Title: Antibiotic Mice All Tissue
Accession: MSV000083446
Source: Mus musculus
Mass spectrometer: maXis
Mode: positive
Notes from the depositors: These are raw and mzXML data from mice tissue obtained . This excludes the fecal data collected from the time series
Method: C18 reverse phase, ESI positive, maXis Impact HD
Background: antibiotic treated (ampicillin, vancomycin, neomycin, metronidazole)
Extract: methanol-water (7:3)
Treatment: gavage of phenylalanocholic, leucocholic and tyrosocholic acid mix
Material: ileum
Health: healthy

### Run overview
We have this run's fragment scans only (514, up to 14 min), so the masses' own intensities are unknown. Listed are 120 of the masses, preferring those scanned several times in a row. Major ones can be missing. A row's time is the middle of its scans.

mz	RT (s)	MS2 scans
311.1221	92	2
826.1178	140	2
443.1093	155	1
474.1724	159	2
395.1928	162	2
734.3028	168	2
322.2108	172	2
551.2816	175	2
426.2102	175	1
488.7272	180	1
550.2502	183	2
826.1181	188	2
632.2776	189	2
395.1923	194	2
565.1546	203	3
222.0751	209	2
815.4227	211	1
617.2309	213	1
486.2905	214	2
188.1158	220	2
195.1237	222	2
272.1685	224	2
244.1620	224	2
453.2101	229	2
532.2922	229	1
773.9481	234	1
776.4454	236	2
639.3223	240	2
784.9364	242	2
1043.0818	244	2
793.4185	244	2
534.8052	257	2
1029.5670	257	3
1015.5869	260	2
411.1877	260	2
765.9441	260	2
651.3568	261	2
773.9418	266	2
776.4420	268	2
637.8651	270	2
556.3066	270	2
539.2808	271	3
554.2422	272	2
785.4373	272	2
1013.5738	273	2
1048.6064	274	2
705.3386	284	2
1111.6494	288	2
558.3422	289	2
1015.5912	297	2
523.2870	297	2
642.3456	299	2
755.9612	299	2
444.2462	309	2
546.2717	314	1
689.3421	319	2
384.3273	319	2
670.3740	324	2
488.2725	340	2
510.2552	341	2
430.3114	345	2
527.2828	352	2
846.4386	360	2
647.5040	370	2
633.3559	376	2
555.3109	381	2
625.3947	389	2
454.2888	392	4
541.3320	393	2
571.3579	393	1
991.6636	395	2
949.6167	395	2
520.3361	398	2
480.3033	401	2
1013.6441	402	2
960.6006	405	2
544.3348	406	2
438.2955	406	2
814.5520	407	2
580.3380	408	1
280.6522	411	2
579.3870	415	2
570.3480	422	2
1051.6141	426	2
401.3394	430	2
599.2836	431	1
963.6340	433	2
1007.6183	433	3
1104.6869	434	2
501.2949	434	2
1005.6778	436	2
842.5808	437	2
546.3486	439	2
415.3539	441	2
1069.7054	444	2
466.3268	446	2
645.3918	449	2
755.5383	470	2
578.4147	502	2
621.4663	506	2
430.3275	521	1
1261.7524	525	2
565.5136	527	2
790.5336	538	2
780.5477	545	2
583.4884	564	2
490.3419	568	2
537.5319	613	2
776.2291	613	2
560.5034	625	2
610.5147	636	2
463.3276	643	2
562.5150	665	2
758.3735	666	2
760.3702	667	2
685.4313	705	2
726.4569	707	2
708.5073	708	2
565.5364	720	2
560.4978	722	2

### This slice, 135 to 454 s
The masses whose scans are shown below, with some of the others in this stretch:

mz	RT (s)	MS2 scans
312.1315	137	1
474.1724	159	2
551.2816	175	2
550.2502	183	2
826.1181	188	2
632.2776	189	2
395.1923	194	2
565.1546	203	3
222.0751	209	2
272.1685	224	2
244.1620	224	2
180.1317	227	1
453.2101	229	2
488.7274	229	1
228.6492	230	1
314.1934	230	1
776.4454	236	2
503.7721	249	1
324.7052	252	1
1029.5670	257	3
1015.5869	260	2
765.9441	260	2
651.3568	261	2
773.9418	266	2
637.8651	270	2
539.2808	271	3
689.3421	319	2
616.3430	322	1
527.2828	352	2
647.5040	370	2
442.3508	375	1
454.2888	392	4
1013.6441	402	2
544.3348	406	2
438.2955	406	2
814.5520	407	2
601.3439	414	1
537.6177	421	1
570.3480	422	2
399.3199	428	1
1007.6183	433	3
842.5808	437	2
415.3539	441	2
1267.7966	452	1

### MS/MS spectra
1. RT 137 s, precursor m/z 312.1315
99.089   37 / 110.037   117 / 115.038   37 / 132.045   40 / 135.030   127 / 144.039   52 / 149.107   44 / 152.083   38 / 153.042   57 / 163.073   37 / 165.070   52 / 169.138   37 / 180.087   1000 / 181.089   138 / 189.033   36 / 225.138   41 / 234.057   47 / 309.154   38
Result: Tentative formulas, best first: C17H18N3O3+ 0.80. Top candidate: [M+H]+ of C17H17N3O3. Assuming C17H18N3O3+: assigned ions: 225.138 C15H17N2+, 165.070 C13H9+, 149.107 C9H13N2+, 144.039 C4H6N3O3+, 132.045 C8H6NO+. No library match.

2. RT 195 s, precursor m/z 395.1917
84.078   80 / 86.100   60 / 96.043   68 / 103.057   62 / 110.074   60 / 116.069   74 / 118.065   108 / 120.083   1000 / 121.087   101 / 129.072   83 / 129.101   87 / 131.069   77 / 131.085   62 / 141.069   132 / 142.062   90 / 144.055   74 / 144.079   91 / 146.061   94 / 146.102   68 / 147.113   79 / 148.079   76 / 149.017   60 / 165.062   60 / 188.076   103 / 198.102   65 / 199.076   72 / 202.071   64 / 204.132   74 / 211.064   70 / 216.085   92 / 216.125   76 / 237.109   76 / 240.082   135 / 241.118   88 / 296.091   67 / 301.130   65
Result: Small ions: 131.085 C10H11+, 118.065 C8H8N+, 116.069 C5H10NO2+. No formula scored well. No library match.

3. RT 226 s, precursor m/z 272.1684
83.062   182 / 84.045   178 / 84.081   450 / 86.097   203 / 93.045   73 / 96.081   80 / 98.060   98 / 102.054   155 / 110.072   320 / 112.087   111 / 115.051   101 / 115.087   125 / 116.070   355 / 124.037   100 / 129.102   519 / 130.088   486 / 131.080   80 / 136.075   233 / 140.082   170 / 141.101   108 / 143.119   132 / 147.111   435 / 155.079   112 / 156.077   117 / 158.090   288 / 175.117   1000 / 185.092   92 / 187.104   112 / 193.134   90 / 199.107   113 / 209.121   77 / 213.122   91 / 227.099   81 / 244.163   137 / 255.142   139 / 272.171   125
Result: Neutral losses: NH3 to 255.142. Small ions: 147.111 C6H15N2O2+, 131.080 C5H11N2O2+, 116.070 C5H10NO2+, 115.087 C5H11N2O+, 102.054 C4H8NO2+, 96.081 C6H10N+, 86.097 C5H12N+, 84.081 C5H10N+, 84.045 C4H6NO+. Possible markers: 86.097 (leucine or isoleucine immonium), 84.081 (lysine or pipecolate immonium), 84.045 (glutamate or glutamine fragment). No formula scored well. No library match.

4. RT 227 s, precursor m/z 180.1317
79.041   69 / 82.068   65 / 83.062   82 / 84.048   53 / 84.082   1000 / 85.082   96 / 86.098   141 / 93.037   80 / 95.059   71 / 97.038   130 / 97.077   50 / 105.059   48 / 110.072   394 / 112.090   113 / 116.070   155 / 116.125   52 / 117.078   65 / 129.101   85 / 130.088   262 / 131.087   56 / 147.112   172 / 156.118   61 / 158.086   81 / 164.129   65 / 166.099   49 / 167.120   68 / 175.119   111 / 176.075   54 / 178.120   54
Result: No formula scored well. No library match.

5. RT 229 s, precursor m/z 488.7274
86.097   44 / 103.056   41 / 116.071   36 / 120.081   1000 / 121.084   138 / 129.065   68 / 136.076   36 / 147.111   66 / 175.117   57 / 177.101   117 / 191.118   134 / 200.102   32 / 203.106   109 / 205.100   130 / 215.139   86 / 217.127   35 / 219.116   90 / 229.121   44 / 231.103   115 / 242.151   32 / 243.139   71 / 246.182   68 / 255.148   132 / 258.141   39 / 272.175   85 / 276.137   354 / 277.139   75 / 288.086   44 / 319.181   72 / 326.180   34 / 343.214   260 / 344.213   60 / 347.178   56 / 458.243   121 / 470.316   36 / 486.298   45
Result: Small ions: 129.065 C5H9N2O2+, 120.081 C8H10N+. Possible markers: 120.081 (phenylalanine immonium). No formula scored well. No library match.

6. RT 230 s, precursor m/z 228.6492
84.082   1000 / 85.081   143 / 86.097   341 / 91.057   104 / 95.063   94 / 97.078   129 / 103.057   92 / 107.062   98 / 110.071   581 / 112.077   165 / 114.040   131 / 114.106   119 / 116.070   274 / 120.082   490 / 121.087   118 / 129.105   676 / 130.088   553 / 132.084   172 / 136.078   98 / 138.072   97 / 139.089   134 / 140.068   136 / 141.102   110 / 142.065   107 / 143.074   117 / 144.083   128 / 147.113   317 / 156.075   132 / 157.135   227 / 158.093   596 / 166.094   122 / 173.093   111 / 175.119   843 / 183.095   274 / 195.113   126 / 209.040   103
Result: No formula scored well. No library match.

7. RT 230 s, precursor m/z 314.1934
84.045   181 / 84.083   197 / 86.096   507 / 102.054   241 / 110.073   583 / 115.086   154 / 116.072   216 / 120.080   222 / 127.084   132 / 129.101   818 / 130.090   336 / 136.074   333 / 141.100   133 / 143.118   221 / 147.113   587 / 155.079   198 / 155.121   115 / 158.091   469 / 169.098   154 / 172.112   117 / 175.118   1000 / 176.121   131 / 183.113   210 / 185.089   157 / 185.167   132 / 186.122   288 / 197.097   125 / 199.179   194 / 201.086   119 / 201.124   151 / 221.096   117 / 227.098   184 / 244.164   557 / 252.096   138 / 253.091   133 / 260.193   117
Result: Best ion formula, uncertain: C16H28NO5+. The call may need more than this one scan. Some main peaks are unassigned, so the spectrum may be mixed.

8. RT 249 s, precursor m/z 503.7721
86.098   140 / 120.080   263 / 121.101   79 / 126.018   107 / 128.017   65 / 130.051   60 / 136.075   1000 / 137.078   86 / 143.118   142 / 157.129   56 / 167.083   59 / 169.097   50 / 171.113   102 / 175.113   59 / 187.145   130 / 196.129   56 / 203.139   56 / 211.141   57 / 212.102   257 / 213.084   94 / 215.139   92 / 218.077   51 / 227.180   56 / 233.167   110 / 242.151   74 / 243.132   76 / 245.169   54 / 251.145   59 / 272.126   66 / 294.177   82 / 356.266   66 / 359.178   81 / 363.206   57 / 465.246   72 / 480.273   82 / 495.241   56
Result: Small ions: 143.118 C7H15N2O+, 126.018 C5H4NO3+, 121.101 C9H13+. No formula scored well. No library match.

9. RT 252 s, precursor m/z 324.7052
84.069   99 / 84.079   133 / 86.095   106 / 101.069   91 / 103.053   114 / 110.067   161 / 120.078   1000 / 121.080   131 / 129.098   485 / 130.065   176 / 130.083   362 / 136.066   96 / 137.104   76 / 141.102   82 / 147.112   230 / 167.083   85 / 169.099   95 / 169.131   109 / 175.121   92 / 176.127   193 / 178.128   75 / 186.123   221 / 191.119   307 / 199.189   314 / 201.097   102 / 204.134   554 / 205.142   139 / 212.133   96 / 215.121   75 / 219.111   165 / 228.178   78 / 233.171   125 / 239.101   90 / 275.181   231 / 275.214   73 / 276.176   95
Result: Small ions: 103.053 C8H7+, 84.079 C5H10N+. No formula scored well. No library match.

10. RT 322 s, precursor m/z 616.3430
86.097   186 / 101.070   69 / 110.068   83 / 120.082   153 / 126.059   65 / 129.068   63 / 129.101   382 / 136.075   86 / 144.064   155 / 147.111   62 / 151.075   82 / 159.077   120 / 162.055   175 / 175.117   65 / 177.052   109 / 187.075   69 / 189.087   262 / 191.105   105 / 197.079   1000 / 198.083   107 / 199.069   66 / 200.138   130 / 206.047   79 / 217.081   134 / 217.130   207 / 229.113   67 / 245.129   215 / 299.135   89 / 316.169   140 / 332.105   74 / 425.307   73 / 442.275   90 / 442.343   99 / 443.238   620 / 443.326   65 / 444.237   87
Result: Small ions: 147.111 C6H15N2O2+, 101.070 C4H9N2O+, 86.097 C5H12N+. No formula scored well. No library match.

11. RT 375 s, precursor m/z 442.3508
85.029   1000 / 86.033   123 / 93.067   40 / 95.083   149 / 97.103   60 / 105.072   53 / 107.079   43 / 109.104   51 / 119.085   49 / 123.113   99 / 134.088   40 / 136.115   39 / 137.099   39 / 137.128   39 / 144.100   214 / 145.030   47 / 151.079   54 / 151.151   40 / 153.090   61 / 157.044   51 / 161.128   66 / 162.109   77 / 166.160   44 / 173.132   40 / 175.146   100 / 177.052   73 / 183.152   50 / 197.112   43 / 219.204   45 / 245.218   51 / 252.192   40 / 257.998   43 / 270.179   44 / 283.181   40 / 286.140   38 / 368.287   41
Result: Best ion formula, uncertain: C25H48NO5+. This scan alone may not settle the call.

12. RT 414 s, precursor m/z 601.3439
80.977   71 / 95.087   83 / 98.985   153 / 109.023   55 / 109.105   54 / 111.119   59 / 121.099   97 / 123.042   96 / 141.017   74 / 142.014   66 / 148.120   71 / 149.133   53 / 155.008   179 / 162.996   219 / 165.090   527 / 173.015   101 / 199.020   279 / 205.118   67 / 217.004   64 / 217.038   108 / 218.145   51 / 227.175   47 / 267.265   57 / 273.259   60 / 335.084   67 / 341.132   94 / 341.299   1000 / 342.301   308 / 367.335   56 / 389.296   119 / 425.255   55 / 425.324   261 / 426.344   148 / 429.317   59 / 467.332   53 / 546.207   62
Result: Small ions: 149.133 C11H17+, 142.014 C5H4NO4+. No formula scored well. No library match.

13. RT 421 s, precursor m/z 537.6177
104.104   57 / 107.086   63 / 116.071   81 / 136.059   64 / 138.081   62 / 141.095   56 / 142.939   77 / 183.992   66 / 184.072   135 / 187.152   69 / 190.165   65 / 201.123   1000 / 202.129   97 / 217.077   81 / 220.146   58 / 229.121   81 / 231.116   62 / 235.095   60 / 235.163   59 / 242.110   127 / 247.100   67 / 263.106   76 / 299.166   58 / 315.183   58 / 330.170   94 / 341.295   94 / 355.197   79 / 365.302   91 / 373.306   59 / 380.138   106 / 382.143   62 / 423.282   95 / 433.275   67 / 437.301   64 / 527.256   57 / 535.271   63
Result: Small ions: 116.071 C5H10NO2+, 107.086 C8H11+. No formula scored well. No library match.

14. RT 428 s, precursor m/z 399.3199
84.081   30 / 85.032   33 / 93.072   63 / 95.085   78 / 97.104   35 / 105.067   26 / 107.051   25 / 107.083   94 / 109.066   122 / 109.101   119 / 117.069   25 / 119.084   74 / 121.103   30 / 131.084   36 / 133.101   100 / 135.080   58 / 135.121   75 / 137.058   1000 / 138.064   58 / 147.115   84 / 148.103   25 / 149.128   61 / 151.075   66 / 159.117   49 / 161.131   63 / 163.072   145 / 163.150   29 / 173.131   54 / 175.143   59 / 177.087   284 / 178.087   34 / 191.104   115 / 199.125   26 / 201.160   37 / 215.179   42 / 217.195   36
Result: Best ion formula, uncertain: C27H43O2+. This scan alone may not settle the call.
Peak assignments: m/z 95.085 C7H11+; m/z 109.066 C7H9O+; m/z 109.101 C8H13+; m/z 119.084 C9H11+; m/z 133.101 C10H13+; m/z 135.080 C9H11O+; m/z 137.058 C8H9O2+; m/z 147.115 C11H15+; m/z 151.075 C9H11O2+; m/z 159.117 C12H15+; m/z 173.131 C13H17+; m/z 215.179 C16H23+

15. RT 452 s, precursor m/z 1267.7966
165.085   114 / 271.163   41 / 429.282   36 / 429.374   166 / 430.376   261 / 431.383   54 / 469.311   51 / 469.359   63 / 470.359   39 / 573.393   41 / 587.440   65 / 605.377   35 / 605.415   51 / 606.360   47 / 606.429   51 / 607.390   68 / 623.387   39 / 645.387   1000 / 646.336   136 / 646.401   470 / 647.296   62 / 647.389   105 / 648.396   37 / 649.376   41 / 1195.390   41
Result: Best ion formula, uncertain: C70H116NaO18+. This scan alone may not settle the call. Some main peaks are unassigned, so the spectrum may be mixed.

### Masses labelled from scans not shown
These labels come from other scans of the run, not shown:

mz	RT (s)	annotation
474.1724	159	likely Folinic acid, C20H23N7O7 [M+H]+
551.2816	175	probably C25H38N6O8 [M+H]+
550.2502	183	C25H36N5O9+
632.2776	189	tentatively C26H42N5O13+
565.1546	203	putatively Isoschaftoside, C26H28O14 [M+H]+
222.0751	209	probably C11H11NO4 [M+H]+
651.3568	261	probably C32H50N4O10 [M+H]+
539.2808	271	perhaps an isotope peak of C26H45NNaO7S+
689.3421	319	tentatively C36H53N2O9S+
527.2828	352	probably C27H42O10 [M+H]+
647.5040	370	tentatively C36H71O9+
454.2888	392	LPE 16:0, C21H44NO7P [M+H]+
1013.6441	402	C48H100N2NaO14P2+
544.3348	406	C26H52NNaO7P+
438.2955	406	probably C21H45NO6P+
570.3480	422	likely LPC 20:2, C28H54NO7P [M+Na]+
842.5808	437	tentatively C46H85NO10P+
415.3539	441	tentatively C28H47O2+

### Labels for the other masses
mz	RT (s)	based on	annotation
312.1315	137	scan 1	unlabelled
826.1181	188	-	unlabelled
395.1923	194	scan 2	unlabelled
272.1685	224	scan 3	unlabelled
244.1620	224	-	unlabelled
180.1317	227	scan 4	unlabelled
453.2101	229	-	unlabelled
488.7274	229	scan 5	unlabelled
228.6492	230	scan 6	unlabelled
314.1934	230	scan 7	tentatively C16H28NO5+ (the spectrum may be mixed)
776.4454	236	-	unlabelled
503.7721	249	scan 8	unlabelled
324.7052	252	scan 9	unlabelled
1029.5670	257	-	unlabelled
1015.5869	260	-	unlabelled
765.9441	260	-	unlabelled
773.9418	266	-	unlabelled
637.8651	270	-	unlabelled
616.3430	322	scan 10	unlabelled
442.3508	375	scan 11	tentatively C25H48NO5+
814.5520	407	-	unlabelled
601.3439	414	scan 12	unlabelled
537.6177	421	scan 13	unlabelled
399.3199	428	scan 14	tentatively C27H43O2+
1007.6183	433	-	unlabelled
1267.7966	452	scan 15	tentatively C70H116NaO18+ (the spectrum may be mixed)